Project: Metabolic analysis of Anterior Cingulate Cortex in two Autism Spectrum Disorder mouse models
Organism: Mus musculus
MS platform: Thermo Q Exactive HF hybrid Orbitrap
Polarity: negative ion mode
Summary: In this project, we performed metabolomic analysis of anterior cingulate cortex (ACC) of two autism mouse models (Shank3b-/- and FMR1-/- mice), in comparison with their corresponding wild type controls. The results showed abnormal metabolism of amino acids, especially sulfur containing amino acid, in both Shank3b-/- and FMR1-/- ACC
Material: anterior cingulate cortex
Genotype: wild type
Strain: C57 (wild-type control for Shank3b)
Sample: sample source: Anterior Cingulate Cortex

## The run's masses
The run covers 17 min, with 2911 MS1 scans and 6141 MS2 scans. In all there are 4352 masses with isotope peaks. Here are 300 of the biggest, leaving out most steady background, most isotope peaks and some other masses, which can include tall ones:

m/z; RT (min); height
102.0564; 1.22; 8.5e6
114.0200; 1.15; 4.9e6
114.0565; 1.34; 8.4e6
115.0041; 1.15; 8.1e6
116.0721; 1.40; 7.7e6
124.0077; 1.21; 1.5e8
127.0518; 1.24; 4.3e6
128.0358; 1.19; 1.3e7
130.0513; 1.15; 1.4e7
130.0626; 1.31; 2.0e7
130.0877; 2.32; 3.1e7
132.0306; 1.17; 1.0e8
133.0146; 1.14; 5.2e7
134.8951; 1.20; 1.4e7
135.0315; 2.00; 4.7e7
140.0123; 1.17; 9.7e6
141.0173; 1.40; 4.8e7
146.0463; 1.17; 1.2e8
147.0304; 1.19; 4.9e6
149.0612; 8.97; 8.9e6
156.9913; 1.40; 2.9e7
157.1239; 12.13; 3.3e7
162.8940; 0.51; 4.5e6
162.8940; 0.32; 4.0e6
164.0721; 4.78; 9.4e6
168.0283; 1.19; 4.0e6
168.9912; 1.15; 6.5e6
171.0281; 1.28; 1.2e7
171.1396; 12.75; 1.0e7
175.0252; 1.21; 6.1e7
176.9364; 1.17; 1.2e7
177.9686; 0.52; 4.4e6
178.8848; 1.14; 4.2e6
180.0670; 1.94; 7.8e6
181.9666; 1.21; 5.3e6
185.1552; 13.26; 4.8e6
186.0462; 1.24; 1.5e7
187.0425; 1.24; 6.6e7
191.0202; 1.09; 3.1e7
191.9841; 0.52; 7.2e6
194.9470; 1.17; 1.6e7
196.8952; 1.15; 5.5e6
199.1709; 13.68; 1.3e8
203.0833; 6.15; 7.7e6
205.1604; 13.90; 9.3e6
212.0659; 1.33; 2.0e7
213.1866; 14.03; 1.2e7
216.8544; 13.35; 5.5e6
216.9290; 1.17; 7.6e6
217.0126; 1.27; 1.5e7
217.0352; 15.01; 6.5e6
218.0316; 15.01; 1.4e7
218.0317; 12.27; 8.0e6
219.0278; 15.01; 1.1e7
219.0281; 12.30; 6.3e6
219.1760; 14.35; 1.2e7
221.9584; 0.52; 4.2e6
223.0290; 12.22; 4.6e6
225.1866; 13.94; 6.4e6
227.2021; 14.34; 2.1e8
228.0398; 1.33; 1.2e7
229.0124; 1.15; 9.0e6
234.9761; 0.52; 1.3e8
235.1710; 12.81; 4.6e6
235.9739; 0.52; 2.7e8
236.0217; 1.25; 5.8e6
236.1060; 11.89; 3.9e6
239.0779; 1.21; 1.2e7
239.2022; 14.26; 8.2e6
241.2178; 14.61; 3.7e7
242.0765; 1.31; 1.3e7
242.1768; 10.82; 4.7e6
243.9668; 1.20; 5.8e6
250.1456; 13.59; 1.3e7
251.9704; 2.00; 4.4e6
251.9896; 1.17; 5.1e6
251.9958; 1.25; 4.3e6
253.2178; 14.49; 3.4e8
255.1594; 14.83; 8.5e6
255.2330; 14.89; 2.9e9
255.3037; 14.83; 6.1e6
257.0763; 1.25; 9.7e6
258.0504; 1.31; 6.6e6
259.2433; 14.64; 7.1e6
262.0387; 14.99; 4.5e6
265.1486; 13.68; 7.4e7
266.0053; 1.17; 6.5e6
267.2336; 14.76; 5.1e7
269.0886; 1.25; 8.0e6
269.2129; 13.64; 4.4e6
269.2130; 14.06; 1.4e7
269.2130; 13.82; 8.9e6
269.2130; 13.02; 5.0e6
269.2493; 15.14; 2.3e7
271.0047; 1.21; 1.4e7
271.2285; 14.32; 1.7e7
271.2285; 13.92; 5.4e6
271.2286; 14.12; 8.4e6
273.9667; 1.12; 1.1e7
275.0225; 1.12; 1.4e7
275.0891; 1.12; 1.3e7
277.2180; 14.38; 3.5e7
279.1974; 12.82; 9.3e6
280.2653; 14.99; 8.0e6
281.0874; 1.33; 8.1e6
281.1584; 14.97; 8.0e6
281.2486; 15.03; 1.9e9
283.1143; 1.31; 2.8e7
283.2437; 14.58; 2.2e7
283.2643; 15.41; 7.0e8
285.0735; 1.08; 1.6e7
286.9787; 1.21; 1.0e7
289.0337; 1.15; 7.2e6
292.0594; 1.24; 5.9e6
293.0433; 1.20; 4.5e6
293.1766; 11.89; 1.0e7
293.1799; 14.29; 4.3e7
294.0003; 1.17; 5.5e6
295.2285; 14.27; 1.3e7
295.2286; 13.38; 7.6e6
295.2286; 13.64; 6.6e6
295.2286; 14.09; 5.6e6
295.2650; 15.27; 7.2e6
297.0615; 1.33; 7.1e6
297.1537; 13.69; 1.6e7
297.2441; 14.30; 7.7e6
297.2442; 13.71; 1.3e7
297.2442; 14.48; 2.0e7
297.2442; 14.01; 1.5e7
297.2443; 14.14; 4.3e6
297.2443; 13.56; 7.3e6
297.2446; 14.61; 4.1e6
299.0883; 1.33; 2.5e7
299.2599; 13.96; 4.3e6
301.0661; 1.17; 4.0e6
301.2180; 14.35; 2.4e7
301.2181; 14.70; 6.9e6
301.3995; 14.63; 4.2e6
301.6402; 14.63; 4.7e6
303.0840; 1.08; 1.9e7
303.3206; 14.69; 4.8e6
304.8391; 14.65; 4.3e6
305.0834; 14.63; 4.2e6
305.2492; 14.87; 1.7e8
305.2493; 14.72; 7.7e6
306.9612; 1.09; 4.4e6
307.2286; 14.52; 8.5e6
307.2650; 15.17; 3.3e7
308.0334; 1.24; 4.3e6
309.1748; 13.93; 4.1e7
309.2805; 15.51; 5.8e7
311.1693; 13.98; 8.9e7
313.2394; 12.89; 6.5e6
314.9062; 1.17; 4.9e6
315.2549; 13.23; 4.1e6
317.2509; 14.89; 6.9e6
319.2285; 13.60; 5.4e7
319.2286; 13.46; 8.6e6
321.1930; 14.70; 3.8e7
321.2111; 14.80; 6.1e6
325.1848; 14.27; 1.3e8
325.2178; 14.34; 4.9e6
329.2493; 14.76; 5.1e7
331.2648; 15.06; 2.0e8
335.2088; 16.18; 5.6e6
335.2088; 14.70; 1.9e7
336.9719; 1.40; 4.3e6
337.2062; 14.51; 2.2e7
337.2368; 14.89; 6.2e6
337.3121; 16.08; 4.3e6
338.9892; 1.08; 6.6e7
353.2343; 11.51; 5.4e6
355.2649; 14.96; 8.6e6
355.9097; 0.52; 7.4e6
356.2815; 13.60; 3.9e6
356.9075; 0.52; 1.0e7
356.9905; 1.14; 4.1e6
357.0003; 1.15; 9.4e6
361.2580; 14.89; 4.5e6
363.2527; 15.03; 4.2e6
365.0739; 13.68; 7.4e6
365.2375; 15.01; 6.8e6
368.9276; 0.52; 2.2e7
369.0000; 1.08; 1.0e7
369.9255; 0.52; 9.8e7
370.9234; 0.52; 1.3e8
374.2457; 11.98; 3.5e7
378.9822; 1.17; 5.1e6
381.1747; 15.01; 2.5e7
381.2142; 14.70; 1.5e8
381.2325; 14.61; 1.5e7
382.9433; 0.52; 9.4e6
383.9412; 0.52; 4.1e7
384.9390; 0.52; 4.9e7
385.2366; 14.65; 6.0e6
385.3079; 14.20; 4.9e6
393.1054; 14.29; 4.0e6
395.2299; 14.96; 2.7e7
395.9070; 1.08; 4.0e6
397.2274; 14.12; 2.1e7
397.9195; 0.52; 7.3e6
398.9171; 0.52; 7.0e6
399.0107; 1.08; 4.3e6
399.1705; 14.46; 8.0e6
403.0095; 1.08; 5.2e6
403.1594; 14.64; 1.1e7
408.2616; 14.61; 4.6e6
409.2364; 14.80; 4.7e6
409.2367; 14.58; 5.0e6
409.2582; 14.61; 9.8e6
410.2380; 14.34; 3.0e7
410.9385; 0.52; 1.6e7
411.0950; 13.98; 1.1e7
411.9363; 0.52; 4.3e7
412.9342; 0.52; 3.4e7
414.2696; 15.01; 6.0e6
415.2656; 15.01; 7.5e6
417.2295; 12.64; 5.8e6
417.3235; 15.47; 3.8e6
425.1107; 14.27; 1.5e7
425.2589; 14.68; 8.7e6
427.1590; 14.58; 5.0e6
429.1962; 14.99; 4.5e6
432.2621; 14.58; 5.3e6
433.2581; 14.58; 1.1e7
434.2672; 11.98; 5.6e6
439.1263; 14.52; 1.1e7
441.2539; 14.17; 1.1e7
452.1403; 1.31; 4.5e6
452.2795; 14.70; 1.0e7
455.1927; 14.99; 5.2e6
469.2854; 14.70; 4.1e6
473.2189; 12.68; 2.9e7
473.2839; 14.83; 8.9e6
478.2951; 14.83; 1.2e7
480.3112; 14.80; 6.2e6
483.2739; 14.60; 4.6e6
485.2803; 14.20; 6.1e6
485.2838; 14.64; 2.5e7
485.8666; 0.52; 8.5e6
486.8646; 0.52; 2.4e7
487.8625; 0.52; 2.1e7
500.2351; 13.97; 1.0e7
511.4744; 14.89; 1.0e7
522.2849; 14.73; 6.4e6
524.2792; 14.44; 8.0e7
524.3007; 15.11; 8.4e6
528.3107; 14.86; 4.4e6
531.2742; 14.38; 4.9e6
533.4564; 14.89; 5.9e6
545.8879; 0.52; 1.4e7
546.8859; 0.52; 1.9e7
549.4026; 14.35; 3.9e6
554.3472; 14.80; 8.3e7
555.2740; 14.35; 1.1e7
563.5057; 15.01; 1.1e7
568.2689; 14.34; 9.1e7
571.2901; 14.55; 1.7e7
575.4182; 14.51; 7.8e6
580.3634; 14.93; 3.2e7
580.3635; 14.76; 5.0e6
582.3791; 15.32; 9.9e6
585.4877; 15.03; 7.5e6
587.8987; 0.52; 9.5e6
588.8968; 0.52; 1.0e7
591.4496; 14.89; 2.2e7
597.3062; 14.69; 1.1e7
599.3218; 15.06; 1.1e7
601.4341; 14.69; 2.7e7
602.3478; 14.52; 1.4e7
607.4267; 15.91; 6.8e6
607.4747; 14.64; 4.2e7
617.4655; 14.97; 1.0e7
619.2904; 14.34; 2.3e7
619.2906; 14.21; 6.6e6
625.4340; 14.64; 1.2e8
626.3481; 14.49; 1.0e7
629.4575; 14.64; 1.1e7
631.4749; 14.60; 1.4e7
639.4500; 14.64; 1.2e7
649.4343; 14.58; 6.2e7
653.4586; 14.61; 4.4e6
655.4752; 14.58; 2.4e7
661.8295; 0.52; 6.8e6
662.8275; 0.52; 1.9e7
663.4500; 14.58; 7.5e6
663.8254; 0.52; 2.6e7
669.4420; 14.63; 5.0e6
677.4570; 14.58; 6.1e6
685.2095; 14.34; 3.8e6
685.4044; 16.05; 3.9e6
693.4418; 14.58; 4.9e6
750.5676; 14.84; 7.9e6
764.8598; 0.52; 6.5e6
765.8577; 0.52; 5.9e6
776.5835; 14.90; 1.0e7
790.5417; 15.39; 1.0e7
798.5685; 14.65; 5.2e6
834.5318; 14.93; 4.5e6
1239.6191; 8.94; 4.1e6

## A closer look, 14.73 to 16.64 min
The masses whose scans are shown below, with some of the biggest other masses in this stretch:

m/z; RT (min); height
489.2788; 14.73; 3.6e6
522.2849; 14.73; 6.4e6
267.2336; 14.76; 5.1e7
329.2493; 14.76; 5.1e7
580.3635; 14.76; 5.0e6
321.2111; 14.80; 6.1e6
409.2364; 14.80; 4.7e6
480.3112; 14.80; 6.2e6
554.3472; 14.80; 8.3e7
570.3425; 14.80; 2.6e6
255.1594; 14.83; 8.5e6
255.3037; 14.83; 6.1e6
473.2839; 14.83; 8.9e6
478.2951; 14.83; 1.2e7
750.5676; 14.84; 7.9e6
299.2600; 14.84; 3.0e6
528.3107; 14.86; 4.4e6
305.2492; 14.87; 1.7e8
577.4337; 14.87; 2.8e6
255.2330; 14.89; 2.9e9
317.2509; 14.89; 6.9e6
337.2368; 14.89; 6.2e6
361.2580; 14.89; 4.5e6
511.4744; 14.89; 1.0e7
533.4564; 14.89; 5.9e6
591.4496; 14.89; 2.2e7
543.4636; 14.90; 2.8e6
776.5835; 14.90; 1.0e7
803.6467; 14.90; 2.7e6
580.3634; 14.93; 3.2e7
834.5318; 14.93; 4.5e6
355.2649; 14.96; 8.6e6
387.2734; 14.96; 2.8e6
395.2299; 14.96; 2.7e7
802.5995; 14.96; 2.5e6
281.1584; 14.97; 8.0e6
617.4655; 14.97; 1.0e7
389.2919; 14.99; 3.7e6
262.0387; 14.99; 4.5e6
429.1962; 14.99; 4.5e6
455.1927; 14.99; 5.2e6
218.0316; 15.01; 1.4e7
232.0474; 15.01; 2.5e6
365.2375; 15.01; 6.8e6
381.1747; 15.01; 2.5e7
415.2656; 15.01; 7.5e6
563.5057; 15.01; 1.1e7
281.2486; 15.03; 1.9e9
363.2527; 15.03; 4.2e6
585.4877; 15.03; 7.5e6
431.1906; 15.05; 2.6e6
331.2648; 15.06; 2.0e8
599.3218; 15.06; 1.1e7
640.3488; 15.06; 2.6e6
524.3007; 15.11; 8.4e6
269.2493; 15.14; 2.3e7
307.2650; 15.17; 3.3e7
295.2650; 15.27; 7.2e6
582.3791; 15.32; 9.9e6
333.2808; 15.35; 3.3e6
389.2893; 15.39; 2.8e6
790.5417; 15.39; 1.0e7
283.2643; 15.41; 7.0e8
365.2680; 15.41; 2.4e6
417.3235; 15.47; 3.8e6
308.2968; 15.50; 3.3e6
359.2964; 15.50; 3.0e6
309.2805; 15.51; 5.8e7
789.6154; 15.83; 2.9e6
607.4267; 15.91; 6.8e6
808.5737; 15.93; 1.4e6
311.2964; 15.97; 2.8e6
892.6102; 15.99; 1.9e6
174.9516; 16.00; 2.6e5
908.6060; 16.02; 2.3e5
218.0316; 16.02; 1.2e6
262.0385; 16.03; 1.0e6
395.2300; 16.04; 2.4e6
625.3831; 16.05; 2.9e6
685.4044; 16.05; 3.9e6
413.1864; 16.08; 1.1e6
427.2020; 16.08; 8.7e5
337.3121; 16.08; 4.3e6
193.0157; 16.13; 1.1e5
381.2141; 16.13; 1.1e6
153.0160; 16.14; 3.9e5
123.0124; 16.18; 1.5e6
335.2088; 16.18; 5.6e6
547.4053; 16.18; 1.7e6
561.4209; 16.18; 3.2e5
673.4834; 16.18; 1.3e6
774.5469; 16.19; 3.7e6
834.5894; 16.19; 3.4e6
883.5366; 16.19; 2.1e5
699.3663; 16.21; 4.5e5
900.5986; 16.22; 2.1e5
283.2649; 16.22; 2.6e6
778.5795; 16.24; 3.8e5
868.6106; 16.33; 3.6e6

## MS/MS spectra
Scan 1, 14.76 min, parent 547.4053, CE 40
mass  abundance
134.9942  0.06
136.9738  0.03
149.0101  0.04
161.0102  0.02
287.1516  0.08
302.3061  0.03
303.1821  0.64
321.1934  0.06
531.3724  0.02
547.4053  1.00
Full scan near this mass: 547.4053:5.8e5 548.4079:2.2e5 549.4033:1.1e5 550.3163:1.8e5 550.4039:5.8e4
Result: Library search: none. Ranked ion formulas (unconfirmed): C30H59O6S- 0.51. If right, neutral C30H60O6S, [M-H]-. Assuming C30H59O6S-: assigned ions: 303.1821 C15H27O6-, 287.1516 C14H23O6-, 149.0101 C4H5O6-, 134.9942 C3H3O6-.

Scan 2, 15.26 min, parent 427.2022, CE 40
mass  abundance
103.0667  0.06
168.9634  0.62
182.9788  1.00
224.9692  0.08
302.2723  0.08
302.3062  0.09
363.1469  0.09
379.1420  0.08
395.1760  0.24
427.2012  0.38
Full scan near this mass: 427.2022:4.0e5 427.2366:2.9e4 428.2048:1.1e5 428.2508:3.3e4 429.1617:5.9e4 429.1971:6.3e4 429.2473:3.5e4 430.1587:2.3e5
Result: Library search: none. Ranked ion formulas (unconfirmed): C18H35O9S- 0.14. Mass differences fit CH4O to 395.1760.

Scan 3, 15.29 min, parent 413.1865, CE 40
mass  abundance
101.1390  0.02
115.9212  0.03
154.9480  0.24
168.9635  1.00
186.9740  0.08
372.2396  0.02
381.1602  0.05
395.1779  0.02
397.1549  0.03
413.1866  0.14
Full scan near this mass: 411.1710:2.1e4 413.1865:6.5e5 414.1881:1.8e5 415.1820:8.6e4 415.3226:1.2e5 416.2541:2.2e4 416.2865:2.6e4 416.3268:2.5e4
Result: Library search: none. Ranked ion formulas (unconfirmed): C17H33O9S- 0.34.

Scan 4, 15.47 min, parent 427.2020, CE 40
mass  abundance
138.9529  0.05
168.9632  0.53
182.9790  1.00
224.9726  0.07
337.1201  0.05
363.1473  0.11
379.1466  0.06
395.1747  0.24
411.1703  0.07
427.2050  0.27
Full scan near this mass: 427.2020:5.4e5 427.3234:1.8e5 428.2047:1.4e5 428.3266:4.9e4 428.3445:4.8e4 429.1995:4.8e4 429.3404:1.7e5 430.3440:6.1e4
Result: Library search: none. Ranked ion formulas (unconfirmed): C18H35O9S- 0.24. Mass differences fit CH4O to 395.1747.

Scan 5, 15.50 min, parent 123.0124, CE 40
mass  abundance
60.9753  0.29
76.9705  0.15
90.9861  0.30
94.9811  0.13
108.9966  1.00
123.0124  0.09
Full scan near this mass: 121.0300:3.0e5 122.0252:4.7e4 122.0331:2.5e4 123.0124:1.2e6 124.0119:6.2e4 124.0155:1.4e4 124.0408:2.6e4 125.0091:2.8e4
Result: Ion formula probably C3H7O3S-.
Fragment ions: 123.0124 C3H7O3S- precursor; 108.9966 C2H5O3S- (loss of CH2); 94.9811 CH3O3S- (loss of C2H4); 90.9861 C2H3O2S- (loss of CH4O); 76.9705 CHO2S- (loss of C2H6O); 60.9753 CHOS- (loss of C2H6O2)

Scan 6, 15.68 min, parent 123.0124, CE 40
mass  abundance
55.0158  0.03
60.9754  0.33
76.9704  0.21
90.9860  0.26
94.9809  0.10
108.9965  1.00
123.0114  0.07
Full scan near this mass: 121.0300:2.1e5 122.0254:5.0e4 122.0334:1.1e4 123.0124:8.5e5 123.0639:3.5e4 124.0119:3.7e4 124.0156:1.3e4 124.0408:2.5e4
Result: Ion formula probably C3H7O3S-.
Fragment ions: 123.0114 C3H7O3S- precursor; 108.9965 C2H5O3S- (loss of CH2); 94.9809 CH3O3S- (loss of C2H4); 90.9860 C2H3O2S- (loss of CH4O); 76.9704 CHO2S- (loss of C2H6O); 60.9754 CHOS- (loss of C2H6O2)

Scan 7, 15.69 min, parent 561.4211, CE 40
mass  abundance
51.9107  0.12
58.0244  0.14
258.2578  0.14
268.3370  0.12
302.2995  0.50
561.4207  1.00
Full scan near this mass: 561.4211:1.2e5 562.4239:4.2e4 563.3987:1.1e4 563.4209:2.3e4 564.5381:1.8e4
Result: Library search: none. Ranked ion formulas (unconfirmed): C31H61O6S- 0.43.

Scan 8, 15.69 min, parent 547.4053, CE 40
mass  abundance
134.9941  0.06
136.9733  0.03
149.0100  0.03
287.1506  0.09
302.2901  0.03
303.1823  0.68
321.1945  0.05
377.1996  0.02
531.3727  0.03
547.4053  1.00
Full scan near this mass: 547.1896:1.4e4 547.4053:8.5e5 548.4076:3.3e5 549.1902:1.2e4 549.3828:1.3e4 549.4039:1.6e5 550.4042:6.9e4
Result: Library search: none. Ranked ion formulas (unconfirmed): C30H59O6S- 0.48.

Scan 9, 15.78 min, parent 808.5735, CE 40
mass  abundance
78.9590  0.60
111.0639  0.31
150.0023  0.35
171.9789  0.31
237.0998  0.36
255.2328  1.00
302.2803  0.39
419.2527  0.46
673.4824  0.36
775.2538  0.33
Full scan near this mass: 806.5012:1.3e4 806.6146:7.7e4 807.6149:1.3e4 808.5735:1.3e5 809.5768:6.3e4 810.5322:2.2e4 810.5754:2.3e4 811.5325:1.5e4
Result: Ion formula probably C42H83NO11P-.
Fragment ions: 673.4824 C37H70O8P-; 255.2328 C16H31O2-; 78.9590 O3P-

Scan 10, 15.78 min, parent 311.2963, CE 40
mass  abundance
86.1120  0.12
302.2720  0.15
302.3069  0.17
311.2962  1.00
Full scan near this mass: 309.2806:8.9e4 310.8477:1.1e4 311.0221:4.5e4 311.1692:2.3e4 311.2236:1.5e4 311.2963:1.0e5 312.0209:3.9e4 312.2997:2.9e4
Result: Ion formula C20H39O2-; adduct and structure open. The spectrum may be mixed.

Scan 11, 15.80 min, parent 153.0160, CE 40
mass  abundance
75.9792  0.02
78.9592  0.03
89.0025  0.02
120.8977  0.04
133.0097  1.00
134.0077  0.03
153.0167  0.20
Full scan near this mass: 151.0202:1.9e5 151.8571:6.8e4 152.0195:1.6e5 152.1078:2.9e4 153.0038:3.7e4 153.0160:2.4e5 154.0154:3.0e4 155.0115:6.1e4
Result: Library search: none. Ranked ion formulas (unconfirmed): C8H3F2O- 0.99. If right, neutral C8H4F2O, [M-H]-. Mass differences fit HF to 133.0097.

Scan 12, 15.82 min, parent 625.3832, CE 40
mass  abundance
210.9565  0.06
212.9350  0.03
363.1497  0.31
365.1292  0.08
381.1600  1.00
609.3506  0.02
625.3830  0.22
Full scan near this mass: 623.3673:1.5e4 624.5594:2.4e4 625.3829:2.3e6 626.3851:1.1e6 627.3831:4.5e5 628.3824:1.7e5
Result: Level 4: C31H61O8S2-.
Fragment ions: 625.3830 C31H61O8S2- precursor; 381.1600 C16H29O8S-; 365.1292 C15H25O8S-; 363.1497 C16H27O7S-; 210.9565 C4H3O8S-

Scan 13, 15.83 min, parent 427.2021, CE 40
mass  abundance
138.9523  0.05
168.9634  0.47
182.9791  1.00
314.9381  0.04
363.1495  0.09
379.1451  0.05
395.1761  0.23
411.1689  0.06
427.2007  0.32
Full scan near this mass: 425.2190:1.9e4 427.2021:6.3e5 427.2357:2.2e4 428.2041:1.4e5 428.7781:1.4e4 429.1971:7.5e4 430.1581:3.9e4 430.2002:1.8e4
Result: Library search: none. Ranked ion formulas (unconfirmed): C18H35O9S- 0.56. If right, neutral C18H36O9S, [M-H]-. Assuming C18H35O9S-: fragment formulas: 395.1761 C17H31O8S-, 379.1451 C16H27O8S-, 363.1495 C16H27O7S-. Mass differences fit CH4O to 395.1761.

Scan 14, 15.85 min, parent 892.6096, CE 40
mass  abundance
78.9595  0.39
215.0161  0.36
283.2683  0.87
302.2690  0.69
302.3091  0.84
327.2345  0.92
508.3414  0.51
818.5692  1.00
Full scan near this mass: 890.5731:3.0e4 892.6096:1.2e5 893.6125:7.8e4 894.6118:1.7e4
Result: Ion formula C50H87NO10P-; adduct and structure open.

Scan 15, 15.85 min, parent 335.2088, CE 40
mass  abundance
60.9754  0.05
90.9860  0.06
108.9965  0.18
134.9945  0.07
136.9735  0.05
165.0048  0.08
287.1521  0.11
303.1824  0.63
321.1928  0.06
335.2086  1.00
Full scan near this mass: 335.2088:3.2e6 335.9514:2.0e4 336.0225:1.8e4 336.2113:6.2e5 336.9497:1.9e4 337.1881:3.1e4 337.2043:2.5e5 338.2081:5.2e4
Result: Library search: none. Ranked ion formulas (unconfirmed): C16H31O7- 0.83. If right, neutral C16H32O7, [M-H]-. Assuming C16H31O7-: fragment formulas: 321.1928 C15H29O7-, 303.1824 C15H27O6-, 165.0048 C4H5O7-, 134.9945 C3H3O6-. Mass differences fit CH4O to 303.1824.

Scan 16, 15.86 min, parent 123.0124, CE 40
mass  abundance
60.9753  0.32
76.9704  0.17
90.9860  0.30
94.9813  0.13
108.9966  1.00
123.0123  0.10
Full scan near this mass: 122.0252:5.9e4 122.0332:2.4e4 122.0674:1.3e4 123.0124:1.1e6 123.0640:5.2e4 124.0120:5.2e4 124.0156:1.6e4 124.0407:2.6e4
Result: Ion formula probably C3H7O3S-.
Fragment ions: 123.0123 C3H7O3S- precursor; 108.9966 C2H5O3S- (loss of CH2); 94.9813 CH3O3S- (loss of C2H4); 90.9860 C2H3O2S- (loss of CH4O); 76.9704 CHO2S- (loss of C2H6O); 60.9753 CHOS- (loss of C2H6O2)

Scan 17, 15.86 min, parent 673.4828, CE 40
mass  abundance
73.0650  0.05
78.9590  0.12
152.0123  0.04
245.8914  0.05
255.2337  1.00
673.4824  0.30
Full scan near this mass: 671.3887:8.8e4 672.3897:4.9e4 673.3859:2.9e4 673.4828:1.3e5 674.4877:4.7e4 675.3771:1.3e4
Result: A weak lead: PA 34:1, C37H71O8P, [M-H]-.
Fragment ions: 673.4824 C37H70O8P- precursor; 255.2337 C16H31O2-; 78.9590 O3P-

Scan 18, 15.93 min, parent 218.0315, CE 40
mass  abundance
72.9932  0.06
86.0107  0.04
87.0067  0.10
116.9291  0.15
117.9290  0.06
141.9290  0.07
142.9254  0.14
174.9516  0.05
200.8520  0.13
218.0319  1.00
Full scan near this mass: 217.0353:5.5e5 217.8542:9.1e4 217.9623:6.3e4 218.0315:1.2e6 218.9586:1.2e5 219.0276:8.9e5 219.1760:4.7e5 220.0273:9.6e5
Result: Likely inorganic or metal-containing ion.

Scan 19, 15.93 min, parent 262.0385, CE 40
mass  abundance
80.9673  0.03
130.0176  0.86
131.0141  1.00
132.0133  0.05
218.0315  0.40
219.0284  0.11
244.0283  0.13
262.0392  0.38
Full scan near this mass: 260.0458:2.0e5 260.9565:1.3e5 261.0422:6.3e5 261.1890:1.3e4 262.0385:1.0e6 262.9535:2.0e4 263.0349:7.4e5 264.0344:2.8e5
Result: Likely metal adduct ion.

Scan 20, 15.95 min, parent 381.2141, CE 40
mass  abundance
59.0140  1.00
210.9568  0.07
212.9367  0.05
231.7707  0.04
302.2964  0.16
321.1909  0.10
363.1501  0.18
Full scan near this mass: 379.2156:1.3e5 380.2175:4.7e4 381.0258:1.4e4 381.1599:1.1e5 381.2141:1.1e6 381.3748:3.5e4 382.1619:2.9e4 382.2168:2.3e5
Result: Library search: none. Ranked ion formulas (unconfirmed): C17H33O9- 0.21.

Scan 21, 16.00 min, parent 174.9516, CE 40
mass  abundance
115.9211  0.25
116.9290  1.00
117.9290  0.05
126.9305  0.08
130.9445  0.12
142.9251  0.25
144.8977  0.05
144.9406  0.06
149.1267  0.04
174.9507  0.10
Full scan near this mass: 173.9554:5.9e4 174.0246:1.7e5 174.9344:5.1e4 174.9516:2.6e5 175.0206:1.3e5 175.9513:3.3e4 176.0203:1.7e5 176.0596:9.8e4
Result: Likely inorganic or metal-containing ion.

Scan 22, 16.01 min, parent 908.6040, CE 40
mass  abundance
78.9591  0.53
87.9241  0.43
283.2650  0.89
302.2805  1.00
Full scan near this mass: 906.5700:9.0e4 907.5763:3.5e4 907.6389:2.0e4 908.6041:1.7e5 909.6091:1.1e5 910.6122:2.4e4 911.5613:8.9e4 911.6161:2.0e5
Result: Ion formula C50H87NO11P-; adduct and structure open. This scan alone may not settle the call.
Fragment ions: 283.2650 C18H35O2-; 78.9591 O3P-

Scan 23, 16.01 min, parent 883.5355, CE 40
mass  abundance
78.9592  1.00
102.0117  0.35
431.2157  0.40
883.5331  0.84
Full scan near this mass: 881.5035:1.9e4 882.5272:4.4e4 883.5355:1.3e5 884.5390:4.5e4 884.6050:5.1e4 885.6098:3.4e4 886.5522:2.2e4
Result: Ion C47H80O13P-, likely [M-H]- of C47H81O13P; structure open. This scan alone may not settle the call.
Fragment ions: 883.5331 C47H80O13P- precursor; 78.9592 O3P-

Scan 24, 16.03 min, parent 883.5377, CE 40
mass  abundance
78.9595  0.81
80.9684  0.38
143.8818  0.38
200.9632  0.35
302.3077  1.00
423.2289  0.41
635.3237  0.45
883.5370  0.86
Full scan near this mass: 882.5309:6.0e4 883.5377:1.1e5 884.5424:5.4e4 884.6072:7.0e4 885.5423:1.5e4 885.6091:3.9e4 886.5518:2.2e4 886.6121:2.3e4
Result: Ion formula probably C47H80O13P-. This scan alone may not settle the call.

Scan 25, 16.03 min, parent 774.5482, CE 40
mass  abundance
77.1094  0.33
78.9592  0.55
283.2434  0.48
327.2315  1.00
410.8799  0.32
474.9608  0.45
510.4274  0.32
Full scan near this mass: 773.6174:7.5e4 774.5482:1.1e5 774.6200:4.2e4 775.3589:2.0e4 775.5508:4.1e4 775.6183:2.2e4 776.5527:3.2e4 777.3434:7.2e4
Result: Ion formula probably C45H77NO7P-.
Fragment ions: 327.2315 C15H36O5P-; 283.2434 C21H31-; 78.9592 O3P-

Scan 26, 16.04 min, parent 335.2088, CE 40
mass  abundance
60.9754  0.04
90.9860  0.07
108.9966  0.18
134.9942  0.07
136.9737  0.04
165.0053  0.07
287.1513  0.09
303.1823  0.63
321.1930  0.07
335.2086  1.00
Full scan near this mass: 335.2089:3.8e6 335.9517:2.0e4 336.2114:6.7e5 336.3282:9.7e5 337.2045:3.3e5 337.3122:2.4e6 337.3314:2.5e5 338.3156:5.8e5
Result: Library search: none. Ranked ion formulas (unconfirmed): C16H31O7- 0.85. If right, neutral C16H32O7, [M-H]-. Assuming C16H31O7-: fragment formulas: 321.1930 C15H29O7-, 303.1823 C15H27O6-, 287.1513 C14H23O6-, 165.0053 C4H5O7-, 134.9942 C3H3O6-. Mass differences fit CH4O to 303.1823.

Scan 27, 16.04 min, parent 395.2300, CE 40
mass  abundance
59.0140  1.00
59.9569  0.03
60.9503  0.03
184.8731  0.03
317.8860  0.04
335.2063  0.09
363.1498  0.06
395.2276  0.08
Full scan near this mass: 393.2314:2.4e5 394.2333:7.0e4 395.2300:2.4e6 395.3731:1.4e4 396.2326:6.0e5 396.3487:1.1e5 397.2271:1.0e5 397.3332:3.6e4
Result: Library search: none. Ranked ion formulas (unconfirmed): C18H35O9- 0.54.

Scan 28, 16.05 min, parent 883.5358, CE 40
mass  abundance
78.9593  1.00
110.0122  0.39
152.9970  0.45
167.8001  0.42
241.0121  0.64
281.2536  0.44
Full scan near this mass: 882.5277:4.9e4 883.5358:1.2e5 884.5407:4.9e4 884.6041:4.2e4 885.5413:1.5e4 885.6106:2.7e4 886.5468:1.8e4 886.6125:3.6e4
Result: Ion C47H80O13P-, likely [M-H]- of C47H81O13P; structure open.
Fragment ions: 241.0121 C6H10O8P-; 152.9970 C3H6O5P-; 78.9593 O3P-

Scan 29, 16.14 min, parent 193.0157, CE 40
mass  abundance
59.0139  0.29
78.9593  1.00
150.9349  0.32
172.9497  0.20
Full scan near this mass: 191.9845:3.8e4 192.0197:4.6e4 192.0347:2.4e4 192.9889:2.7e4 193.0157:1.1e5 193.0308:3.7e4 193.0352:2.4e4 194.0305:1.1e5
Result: Likely inorganic or metal-containing ion. The spectrum may be mixed.

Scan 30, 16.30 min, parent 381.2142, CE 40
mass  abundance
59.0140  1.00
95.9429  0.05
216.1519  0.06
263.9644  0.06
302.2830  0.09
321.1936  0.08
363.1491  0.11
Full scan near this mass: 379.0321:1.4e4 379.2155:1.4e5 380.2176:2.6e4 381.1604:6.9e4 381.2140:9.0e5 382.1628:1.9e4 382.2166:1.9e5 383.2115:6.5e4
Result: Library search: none. Ranked ion formulas (unconfirmed): C17H33O9- 0.70. Assuming C17H33O9-: assigned ions: 321.1936 C15H29O7-, 59.0140 C2H3O2-.

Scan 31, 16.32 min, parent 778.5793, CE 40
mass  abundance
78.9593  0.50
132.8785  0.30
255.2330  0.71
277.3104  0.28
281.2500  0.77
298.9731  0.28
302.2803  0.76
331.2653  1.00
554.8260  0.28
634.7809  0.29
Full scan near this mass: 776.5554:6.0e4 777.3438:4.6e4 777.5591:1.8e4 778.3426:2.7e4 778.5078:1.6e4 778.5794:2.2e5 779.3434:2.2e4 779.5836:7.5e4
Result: Ion formula probably C45H81NO7P-. This scan alone may not settle the call.
Fragment ions: 331.2653 C22H35O2-; 281.2500 C18H33O2-; 255.2330 C16H31O2-; 78.9593 O3P-

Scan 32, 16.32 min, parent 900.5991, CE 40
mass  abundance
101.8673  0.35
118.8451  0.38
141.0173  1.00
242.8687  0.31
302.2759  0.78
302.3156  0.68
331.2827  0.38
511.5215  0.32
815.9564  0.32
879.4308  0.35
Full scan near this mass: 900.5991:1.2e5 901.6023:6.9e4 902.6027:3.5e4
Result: Ion formula probably C48H87NO12P-. This ion alone may not settle the call. Much of the strong signal is not assigned to this ion.

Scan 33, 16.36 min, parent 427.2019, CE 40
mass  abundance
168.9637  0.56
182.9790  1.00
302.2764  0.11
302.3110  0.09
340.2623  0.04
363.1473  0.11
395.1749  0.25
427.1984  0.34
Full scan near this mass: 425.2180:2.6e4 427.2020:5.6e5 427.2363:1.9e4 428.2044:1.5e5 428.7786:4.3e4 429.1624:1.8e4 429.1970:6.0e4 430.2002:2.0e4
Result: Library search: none. Ranked ion formulas (unconfirmed): C18H35O9S- 0.13. Mass differences fit CH4O to 395.1749.

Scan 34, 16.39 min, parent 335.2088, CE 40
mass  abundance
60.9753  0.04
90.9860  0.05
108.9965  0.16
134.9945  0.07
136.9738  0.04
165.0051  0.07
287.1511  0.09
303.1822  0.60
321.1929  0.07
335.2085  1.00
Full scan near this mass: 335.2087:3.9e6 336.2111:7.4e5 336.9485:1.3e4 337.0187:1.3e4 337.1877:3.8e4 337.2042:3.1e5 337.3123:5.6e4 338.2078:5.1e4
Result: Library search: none. Ranked ion formulas (unconfirmed): C16H31O7- 0.86. If right, neutral C16H32O7, [M-H]-. Assuming C16H31O7-: peaks explained: 321.1929 C15H29O7-, 303.1822 C15H27O6-, 287.1511 C14H23O6-, 165.0051 C4H5O7-, 134.9945 C3H3O6-. Mass differences fit CH4O to 303.1822.

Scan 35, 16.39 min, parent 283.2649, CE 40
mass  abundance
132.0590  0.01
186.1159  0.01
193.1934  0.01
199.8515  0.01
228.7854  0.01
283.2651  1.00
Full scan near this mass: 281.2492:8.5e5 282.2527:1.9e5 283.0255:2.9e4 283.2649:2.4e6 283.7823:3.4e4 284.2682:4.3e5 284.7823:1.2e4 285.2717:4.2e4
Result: Ion formula probably C18H35O2-. Possibly formed in the source.

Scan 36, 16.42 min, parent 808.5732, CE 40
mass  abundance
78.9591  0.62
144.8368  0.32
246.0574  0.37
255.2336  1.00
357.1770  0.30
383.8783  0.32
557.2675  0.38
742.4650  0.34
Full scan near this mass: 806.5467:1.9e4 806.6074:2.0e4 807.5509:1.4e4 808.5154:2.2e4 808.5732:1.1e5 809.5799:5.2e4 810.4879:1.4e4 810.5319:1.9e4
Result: A weak lead: PI-Cer 36:0;O2, C42H84NO11P, [M-H]-.
Fragment ions: 255.2336 C16H31O2-; 78.9591 O3P-

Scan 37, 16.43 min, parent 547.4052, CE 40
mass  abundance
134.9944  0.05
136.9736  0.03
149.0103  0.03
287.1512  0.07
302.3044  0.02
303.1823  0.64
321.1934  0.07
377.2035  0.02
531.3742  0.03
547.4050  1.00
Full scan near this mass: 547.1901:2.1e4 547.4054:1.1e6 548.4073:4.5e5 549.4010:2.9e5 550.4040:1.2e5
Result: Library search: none. Ranked ion formulas (unconfirmed): C30H59O6S- 0.28.

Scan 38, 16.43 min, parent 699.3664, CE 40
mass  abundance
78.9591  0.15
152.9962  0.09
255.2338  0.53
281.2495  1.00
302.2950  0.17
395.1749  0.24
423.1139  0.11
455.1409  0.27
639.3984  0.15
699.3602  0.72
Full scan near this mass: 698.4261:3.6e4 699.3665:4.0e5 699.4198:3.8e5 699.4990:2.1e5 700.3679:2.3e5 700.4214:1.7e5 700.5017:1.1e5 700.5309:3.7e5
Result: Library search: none. Ranked ion formulas (unconfirmed): C39H51ClF3N4O2- 0.84; C38H51F3N4O3P- 0.16. If right, neutral C39H52ClF3N4O2, [M-H]-. Assuming C39H51ClF3N4O2-: assigned product ions: 455.1409 C27H23ClF3O-, 423.1139 C26H19ClF3-, 395.1749 C24H22F3N2-, 281.2495 C18H33O2-, 255.2338 C16H31O2-, 78.9591 CClO2-. The spectrum may be mixed.

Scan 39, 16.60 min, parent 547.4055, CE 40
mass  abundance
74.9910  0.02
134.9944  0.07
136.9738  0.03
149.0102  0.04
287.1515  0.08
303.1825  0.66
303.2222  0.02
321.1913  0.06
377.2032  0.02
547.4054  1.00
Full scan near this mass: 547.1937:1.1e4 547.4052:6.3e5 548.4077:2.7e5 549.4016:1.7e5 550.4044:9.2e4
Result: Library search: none. Ranked ion formulas (unconfirmed): C30H59O6S- 0.38.

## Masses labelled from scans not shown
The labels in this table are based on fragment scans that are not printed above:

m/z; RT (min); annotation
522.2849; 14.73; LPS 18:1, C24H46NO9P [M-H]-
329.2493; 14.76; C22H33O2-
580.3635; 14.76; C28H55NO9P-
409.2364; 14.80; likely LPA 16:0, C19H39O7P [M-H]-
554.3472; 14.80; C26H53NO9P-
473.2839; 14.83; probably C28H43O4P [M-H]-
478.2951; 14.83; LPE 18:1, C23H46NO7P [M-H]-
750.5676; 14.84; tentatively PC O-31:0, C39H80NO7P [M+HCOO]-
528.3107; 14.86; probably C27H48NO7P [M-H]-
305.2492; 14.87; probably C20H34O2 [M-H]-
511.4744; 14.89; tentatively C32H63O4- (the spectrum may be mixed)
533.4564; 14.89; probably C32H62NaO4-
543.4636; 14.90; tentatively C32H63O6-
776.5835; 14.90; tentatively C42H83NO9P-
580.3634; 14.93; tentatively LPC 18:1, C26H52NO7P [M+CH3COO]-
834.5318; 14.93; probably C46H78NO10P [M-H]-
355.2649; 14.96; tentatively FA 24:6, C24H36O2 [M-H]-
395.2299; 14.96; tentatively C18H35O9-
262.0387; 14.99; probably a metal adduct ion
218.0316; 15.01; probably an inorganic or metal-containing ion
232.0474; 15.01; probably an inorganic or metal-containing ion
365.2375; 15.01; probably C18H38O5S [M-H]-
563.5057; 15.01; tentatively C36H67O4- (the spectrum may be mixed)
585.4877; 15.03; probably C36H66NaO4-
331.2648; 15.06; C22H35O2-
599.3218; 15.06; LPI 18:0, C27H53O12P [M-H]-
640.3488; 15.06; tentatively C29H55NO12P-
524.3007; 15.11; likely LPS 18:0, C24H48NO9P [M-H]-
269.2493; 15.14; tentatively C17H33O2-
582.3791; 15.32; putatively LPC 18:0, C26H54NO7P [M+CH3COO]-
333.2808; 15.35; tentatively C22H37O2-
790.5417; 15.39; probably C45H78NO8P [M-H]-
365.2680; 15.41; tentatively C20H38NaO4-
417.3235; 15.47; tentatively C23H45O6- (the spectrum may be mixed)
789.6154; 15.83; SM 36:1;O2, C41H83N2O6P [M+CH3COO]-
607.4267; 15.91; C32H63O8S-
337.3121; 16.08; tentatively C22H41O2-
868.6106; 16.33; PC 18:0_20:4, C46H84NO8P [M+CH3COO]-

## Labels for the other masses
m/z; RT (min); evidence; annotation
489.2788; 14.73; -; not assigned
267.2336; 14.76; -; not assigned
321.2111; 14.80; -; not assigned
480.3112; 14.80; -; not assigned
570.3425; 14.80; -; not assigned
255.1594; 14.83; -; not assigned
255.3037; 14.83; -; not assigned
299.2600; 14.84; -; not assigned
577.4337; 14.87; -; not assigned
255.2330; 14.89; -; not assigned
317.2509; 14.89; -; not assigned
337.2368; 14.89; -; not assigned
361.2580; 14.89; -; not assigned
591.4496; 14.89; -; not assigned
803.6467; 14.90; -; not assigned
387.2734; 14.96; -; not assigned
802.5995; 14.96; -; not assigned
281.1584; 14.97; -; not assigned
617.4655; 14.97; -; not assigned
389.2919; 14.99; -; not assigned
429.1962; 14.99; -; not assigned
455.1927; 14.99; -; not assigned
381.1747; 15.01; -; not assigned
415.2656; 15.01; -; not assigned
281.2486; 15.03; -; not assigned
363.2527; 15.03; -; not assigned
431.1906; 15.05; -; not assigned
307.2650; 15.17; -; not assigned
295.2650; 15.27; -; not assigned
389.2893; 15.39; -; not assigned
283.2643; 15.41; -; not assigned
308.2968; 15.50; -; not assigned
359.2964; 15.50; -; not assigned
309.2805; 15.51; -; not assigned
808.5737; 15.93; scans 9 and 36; tentatively PI-Cer 36:0;O2, C42H84NO11P [M-H]-
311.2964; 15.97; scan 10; probably C20H39O2- (the spectrum may be mixed)
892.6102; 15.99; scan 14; probably C50H87NO10P-
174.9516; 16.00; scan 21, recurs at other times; probably an inorganic or metal-containing ion (perhaps background, or a peak's tail)
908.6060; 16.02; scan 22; probably C50H87NO11P-
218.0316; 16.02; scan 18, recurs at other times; probably an inorganic or metal-containing ion (perhaps background, or a peak's tail)
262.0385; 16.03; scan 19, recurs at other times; probably a metal adduct ion (perhaps background, or a peak's tail)
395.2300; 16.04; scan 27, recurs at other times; not assigned (perhaps background, or a peak's tail)
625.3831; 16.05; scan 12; C31H61O8S2-
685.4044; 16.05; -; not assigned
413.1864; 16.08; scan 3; not assigned
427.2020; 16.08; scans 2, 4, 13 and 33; not assigned
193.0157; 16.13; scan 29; probably an inorganic or metal-containing ion
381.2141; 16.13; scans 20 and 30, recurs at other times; not assigned (perhaps background, or a peak's tail)
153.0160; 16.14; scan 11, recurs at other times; not assigned (perhaps background, or a peak's tail)
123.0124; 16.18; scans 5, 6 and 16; tentatively C3H7O3S-
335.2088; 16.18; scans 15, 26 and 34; not assigned
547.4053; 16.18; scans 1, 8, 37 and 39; not assigned
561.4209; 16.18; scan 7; not assigned
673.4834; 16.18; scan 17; tentatively PA 34:1, C37H71O8P [M-H]-
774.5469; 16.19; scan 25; tentatively C45H77NO7P-
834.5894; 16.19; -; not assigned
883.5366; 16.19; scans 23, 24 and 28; probably C47H81O13P [M-H]-
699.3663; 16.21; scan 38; not assigned
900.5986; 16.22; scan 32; tentatively C48H87NO12P- (the spectrum may be mixed)
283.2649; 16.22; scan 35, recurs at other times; tentatively C18H35O2- (perhaps background, or a peak's tail)
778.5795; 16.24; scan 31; tentatively C45H81NO7P-